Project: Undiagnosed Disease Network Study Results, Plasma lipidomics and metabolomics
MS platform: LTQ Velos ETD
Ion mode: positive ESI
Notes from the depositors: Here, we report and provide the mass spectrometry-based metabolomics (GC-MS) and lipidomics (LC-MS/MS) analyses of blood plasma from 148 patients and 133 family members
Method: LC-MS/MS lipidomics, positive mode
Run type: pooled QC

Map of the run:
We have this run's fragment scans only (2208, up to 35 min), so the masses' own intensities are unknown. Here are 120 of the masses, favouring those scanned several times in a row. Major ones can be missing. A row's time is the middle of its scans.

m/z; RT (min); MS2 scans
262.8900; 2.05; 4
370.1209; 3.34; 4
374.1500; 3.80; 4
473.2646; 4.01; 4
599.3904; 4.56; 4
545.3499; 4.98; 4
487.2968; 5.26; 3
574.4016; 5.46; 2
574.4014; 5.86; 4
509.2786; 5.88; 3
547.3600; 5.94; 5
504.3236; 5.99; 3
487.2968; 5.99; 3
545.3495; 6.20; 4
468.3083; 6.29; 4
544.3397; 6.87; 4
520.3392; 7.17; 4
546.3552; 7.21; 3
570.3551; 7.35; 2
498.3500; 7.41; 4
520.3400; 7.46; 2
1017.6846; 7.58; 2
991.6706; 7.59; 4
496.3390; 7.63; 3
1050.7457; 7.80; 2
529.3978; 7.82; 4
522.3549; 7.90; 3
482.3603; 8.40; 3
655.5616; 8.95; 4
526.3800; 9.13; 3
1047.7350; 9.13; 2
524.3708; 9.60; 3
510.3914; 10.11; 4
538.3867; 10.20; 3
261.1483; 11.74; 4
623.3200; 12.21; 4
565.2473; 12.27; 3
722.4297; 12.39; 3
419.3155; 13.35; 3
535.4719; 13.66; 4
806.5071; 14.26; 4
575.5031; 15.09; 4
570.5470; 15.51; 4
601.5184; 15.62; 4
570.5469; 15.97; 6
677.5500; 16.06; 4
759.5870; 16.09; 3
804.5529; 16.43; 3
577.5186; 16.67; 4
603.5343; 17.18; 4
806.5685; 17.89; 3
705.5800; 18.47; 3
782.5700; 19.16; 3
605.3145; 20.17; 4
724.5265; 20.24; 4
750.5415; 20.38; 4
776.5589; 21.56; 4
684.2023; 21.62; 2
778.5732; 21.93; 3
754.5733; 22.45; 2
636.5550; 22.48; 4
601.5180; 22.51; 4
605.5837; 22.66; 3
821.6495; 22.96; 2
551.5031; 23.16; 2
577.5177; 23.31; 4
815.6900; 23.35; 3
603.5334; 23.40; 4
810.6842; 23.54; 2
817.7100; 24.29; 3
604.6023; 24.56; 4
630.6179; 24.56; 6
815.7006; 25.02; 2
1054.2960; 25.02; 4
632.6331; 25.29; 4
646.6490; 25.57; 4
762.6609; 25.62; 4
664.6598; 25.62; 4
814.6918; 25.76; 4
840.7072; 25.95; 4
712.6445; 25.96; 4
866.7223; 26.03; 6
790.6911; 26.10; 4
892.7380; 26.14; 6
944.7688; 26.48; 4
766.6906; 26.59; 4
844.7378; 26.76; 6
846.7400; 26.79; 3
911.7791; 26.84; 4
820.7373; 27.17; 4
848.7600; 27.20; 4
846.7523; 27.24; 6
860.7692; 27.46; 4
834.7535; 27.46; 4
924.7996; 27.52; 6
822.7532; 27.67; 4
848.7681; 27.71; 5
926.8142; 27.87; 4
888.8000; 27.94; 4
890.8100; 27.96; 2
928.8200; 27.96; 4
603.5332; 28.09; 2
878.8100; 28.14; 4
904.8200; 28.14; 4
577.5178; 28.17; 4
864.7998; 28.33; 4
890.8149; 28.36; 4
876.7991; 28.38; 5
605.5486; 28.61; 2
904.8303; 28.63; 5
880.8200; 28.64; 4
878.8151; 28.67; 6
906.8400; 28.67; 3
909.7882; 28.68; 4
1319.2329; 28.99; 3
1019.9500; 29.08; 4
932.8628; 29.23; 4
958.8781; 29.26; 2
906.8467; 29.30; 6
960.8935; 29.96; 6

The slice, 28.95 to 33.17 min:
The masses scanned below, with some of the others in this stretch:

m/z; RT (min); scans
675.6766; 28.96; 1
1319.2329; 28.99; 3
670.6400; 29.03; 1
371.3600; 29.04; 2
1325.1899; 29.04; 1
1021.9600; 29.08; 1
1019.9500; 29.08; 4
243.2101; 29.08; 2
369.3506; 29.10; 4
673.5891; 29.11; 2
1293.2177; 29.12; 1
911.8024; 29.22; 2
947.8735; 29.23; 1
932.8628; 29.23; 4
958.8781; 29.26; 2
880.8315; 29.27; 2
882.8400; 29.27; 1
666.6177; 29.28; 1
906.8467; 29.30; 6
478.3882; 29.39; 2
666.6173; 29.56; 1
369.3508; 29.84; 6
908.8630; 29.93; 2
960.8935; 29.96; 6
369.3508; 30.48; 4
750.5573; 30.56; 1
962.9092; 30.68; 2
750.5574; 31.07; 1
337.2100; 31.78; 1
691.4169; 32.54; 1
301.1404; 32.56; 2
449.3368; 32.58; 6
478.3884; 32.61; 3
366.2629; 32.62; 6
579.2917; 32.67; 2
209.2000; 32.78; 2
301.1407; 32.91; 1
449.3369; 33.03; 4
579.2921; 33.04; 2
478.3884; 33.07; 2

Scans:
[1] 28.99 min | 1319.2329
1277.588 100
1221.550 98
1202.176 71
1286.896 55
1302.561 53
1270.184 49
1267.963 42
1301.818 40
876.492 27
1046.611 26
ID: The ion is C90H160NO4+. This ion alone may not settle the call. Some main peaks are unassigned, so the spectrum may be mixed.

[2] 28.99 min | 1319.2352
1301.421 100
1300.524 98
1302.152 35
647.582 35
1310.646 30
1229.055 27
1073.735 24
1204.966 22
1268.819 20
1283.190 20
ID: The ion is C90H160NO4+. This ion alone may not settle the call. Some main peaks are unassigned, so the spectrum may be mixed.

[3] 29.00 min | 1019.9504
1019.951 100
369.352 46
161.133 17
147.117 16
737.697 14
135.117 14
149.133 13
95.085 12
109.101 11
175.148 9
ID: Likely formula C72H122O2 ([M+H]+, ion C72H123O2+). A better scan would help confirm this.
Peak formulas, by exact mass:
  1019.951 C72H123O2+ precursor
  737.697 C54H89+
  369.352 C27H45+
  175.148 C13H19+
  161.133 C12H17+
  149.133 C11H17+
  147.117 C11H15+
  135.117 C10H15+
  109.101 C8H13+
  95.085 C7H11+
Possible structures for C72H122O2 [M+H]+ (probability):
  CC(C)CCCC(C)C1CCC2C3CC=C4CC(CCCCCCCCC=CCCCCCCCC(=O)OC5CCC6(C)C(=CCC7C6CCC6(C)C(C(C)CCCC(C)C)CCC76)C5)CCC4(C)C3CCC12C (0.25)
  other (0.75)

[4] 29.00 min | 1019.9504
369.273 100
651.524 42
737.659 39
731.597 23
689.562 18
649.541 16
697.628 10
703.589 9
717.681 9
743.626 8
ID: Ion formula probably C72H123O2+. A better scan would help confirm this. Some main peaks are unassigned, so the spectrum may be mixed.

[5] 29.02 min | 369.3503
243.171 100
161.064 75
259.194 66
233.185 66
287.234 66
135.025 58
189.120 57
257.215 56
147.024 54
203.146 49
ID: Ion formula probably C27H45+. A better scan would help confirm this. Some main peaks are unassigned, so the spectrum may be mixed.

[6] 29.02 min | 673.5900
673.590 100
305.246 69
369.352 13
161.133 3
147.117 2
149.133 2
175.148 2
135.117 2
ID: Likely formula C45H78O2 ([M+Na]+, ion C45H78NaO2+). Likely class: Steroids and steroid derivatives.
Peak formulas, by exact mass:
  673.590 C45H78NaO2+ precursor
  369.352 C27H45+
  305.246 C18H34NaO2+
  161.133 C12H17+

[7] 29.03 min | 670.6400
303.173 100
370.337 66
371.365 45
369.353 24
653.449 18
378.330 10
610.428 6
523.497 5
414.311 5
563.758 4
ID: Ion formula probably C45H82NO2+. What was isolated is the M+2 isotope of that ion.

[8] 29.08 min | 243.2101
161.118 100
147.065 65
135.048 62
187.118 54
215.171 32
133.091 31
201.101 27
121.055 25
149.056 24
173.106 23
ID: The ion is C18H27+. A better scan would help confirm this. Some main peaks are unassigned, so the spectrum may be mixed.

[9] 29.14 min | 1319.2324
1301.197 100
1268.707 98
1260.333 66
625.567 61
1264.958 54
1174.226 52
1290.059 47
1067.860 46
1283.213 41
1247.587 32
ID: Ion formula probably C90H160NO4+. This ion alone may not settle the call.

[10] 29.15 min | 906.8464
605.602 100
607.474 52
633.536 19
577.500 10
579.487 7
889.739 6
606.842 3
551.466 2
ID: The ion is C57H112NO6+. A better scan would help confirm this.

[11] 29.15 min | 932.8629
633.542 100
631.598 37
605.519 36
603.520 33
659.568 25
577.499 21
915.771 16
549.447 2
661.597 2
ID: Ion formula probably C59H114NO6+.

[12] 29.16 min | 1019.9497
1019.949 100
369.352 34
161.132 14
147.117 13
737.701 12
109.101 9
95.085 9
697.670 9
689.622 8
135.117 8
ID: Likely formula C72H122O2 ([M+H]+, ion C72H123O2+). A better scan would help confirm this.
Peak formulas, by exact mass:
  1019.949 C72H123O2+ precursor
  689.622 C48H81O2+
  369.352 C27H45+
  161.132 C12H17+
  147.117 C11H15+
  135.117 C10H15+
  109.101 C8H13+
  95.085 C7H11+
Possible structures for C72H122O2 [M+H]+ (probability):
  CC(C)CCCC(C)C1CCC2C3CC=C4CC(CCCCCCCCC=CCCCCCCCC(=O)OC5CCC6(C)C(=CCC7C6CCC6(C)C(C(C)CCCC(C)C)CCC76)C5)CCC4(C)C3CCC12C (0.25)
  other (0.75)

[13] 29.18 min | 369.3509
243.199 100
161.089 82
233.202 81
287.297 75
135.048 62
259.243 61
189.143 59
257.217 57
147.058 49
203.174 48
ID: The ion is C27H45+. A better scan would help confirm this. Some main peaks are unassigned, so the spectrum may be mixed.

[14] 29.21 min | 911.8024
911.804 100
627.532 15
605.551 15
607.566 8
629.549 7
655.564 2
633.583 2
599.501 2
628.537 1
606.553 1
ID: Likely formula C57H108O6 ([M+Na]+, ion C57H108NaO6+). Likely class: Glycerolipids.
Peak formulas, by exact mass:
  911.804 C57H108NaO6+ precursor
  655.564 C41H76NaO4+
  633.583 C41H77O4+
  627.532 C39H72NaO4+
  605.551 C39H73O4+
  599.501 C37H68NaO4+

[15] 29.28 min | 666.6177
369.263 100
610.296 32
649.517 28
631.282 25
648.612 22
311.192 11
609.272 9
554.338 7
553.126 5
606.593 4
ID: Ion formula probably C45H80NO2+. A better scan would help confirm this.

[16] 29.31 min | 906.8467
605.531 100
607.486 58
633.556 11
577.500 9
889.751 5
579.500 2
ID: Ion formula probably C57H112NO6+. A better scan would help confirm this. Some main peaks are unassigned, so the spectrum may be mixed.

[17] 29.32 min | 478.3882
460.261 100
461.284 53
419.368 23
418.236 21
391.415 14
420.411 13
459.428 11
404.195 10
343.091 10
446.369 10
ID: Ion formula probably C29H52NO4+. Some main peaks are unassigned, so the spectrum may be mixed.

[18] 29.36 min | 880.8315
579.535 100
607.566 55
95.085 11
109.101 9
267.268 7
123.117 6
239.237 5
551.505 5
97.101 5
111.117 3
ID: Lipid: TG 52:0 (C55H106O6, [M+NH4]+). Sum composition; the individual chains are not resolved.
Peak formulas, by exact mass:
  607.566 C39H75O4+
  579.535 C37H71O4+
  551.505 C35H67O4+
  267.268 C18H35O+
  239.237 C16H31O+
  123.117 C9H15+
  109.101 C8H13+
  97.101 C7H13+
  95.085 C7H11+

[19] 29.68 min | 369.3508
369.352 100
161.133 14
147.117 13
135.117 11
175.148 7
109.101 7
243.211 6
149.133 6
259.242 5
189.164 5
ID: The ion is C27H45+. Likely class: Steroids and steroid derivatives.
Peak formulas, by exact mass:
  369.352 C27H45+ precursor
  259.242 C19H31+
  243.211 C18H27+
  189.164 C14H21+
  175.148 C13H19+
  161.133 C12H17+
  149.133 C11H17+
  147.117 C11H15+
  135.117 C10H15+
  109.101 C8H13+

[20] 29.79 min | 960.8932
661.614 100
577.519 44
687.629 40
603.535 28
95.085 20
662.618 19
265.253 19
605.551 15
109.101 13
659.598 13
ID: [M+NH4]+ of TG 58:2, C61H114O6 (rule-based lipid annotation). Only the total of carbons and double bonds is known.
Peak formulas, by exact mass:
  687.629 C45H83O4+
  661.614 C43H81O4+
  659.598 C43H79O4+
  605.551 C39H73O4+
  603.535 C39H71O4+
  577.519 C37H69O4+
  265.253 C18H33O+
  109.101 C8H13+
  95.085 C7H11+

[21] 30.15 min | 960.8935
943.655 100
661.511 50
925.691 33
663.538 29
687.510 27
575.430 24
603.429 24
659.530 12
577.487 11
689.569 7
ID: Ion formula probably C61H118NO6+. Some main peaks are unassigned, so the spectrum may be mixed.

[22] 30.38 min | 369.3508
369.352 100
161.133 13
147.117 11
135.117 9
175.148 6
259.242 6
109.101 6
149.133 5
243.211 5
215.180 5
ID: The ion is C27H45+. Likely class: Steroids and steroid derivatives.
Peak formulas, by exact mass:
  369.352 C27H45+ precursor
  259.242 C19H31+
  243.211 C18H27+
  215.180 C16H23+
  175.148 C13H19+
  161.133 C12H17+
  149.133 C11H17+
  147.117 C11H15+
  135.117 C10H15+
  109.101 C8H13+

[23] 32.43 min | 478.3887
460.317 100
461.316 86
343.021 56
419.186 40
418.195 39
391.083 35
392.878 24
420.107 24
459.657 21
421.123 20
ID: Ion formula probably C29H52NO4+. A better scan would help confirm this. Some main peaks are unassigned, so the spectrum may be mixed.

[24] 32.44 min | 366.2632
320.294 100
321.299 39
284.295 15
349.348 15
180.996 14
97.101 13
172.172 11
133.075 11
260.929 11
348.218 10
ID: Ion formula probably C21H36NO4+. A better scan would help confirm this.

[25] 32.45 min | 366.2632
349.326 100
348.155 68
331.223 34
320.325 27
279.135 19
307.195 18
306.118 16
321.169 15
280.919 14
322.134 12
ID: Ion formula probably C21H36NO4+. Some main peaks are unassigned, so the spectrum may be mixed.

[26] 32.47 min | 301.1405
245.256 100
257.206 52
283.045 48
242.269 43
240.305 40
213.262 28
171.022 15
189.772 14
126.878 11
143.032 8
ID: Ion formula probably C16H22NaO4+. A better scan would help confirm this. Some main peaks are unassigned, so the spectrum may be mixed.

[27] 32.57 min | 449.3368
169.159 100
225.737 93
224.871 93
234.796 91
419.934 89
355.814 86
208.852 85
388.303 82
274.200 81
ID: Ion formula probably C26H45N2O4+.

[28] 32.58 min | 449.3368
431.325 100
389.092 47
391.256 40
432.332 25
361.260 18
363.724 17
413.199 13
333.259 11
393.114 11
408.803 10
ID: Ion formula probably C26H45N2O4+.

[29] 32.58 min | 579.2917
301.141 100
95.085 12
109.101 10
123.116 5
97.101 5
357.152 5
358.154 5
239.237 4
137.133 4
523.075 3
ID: Ion formula probably C32H44NaO8+.
Peak formulas, by exact mass:
  357.152 C15H26NaO8+
  301.141 C16H22NaO4+
  239.237 C16H31O+
  123.116 C9H15+
  109.101 C8H13+
  97.101 C7H13+
  95.085 C7H11+

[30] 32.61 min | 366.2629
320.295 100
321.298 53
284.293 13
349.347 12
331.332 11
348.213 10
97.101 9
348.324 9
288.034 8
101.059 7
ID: Ion formula probably C21H36NO4+. A better scan would help confirm this.

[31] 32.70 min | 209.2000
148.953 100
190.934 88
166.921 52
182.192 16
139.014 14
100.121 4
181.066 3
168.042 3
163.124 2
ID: Likely siloxane background ion. A better scan would help confirm this.

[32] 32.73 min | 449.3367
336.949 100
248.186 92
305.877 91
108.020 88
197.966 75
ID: Ion formula probably C26H45N2O4+. A better scan would help confirm this.

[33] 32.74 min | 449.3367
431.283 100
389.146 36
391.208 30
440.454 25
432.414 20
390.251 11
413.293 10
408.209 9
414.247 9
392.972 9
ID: Ion formula probably C26H45N2O4+. A better scan would help confirm this. Some main peaks are unassigned, so the spectrum may be mixed.

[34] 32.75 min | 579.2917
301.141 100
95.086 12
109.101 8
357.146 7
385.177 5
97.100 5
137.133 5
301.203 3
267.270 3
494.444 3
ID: Ion formula probably C32H44NaO8+.
Peak formulas, by exact mass:
  385.177 C24H26NaO3+
  357.146 C22H22NaO3+
  301.141 C16H22NaO4+
  137.133 C10H17+
  109.101 C8H13+
  97.100 C7H13+
  95.086 C7H11+

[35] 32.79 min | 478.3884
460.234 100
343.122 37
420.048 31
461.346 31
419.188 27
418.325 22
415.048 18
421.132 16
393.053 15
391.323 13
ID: Ion formula probably C29H52NO4+. A better scan would help confirm this. Some main peaks are unassigned, so the spectrum may be mixed.

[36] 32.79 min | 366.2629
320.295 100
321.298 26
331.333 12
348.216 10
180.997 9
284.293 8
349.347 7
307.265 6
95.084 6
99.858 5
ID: Ion formula probably C21H36NO4+. A better scan would help confirm this.

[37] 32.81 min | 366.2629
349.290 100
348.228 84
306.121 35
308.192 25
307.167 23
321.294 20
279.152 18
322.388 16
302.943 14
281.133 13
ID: Ion formula probably C21H36NO4+. A better scan would help confirm this. Some main peaks are unassigned, so the spectrum may be mixed.

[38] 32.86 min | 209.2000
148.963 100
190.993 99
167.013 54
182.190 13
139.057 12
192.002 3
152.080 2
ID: Likely siloxane background ion. A better scan would help confirm this.

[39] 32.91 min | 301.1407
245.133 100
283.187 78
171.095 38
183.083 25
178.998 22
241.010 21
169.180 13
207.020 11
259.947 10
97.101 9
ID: Ion formula probably C16H22NaO4+. A better scan would help confirm this. Some main peaks are unassigned, so the spectrum may be mixed.

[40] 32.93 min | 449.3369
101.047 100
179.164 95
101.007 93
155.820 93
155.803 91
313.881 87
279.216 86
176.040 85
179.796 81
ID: The ion is C26H45N2O4+. A better scan would help confirm this.

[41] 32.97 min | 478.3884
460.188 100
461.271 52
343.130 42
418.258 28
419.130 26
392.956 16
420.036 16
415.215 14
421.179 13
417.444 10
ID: Ion formula probably C29H52NO4+. Some main peaks are unassigned, so the spectrum may be mixed.

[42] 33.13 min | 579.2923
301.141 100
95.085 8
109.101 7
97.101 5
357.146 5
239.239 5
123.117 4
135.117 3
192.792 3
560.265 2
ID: Ion formula probably C32H44NaO8+.
Peak formulas, by exact mass:
  357.146 C22H22NaO3+
  301.141 C16H22NaO4+
  123.117 C9H15+
  109.101 C8H13+
  97.101 C7H13+
  95.085 C7H11+

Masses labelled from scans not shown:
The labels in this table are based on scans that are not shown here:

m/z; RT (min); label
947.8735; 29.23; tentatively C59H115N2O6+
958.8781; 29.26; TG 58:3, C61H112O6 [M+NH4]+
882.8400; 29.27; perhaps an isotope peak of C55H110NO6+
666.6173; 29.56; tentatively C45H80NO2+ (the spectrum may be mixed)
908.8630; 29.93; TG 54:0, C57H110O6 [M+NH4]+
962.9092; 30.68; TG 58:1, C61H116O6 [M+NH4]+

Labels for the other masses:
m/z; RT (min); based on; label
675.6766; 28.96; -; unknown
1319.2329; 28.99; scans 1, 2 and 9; probably C90H160NO4+ (the spectrum may be mixed)
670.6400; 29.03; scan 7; perhaps an isotope peak of C45H82NO2+
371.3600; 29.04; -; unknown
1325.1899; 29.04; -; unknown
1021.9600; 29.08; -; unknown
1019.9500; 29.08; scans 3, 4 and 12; probably C72H122O2 [M+H]+
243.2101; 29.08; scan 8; probably C18H27+ (the spectrum may be mixed)
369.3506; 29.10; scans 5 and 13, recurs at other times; tentatively C27H45+ (the spectrum may be mixed) (perhaps background, or a peak's tail)
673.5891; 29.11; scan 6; probably C45H78O2 [M+Na]+
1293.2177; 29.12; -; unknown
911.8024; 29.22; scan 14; probably C57H108O6 [M+Na]+
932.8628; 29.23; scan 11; tentatively C59H114NO6+
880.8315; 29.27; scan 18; TG 52:0, C55H106O6 [M+NH4]+
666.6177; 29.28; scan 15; tentatively C45H80NO2+
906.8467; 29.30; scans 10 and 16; probably C57H112NO6+
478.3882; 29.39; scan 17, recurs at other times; tentatively C29H52NO4+ (the spectrum may be mixed) (perhaps background, or a peak's tail)
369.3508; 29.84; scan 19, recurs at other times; C27H45+ (perhaps background, or a peak's tail)
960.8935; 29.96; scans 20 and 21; TG 58:2, C61H114O6 [M+NH4]+
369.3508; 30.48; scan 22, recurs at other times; C27H45+ (perhaps background, or a peak's tail)
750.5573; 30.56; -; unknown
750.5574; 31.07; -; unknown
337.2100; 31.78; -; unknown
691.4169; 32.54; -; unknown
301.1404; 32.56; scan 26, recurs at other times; tentatively C16H22NaO4+ (the spectrum may be mixed) (perhaps background, or a peak's tail)
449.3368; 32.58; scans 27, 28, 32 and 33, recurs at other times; tentatively C26H45N2O4+ (perhaps background, or a peak's tail)
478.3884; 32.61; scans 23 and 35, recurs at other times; tentatively C29H52NO4+ (the spectrum may be mixed) (perhaps background, or a peak's tail)
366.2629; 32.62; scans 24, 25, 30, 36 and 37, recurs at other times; tentatively C21H36NO4+ (perhaps background, or a peak's tail)
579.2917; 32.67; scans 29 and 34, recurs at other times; tentatively C32H44NaO8+ (perhaps background, or a peak's tail)
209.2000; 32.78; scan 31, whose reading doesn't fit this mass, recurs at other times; unknown (perhaps background, or a peak's tail)
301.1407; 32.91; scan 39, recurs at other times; tentatively C16H22NaO4+ (the spectrum may be mixed) (perhaps background, or a peak's tail)
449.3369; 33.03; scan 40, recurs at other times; probably C26H45N2O4+ (perhaps background, or a peak's tail)
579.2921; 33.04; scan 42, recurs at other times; tentatively C32H44NaO8+ (perhaps background, or a peak's tail)
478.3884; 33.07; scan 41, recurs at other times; tentatively C29H52NO4+ (the spectrum may be mixed) (perhaps background, or a peak's tail)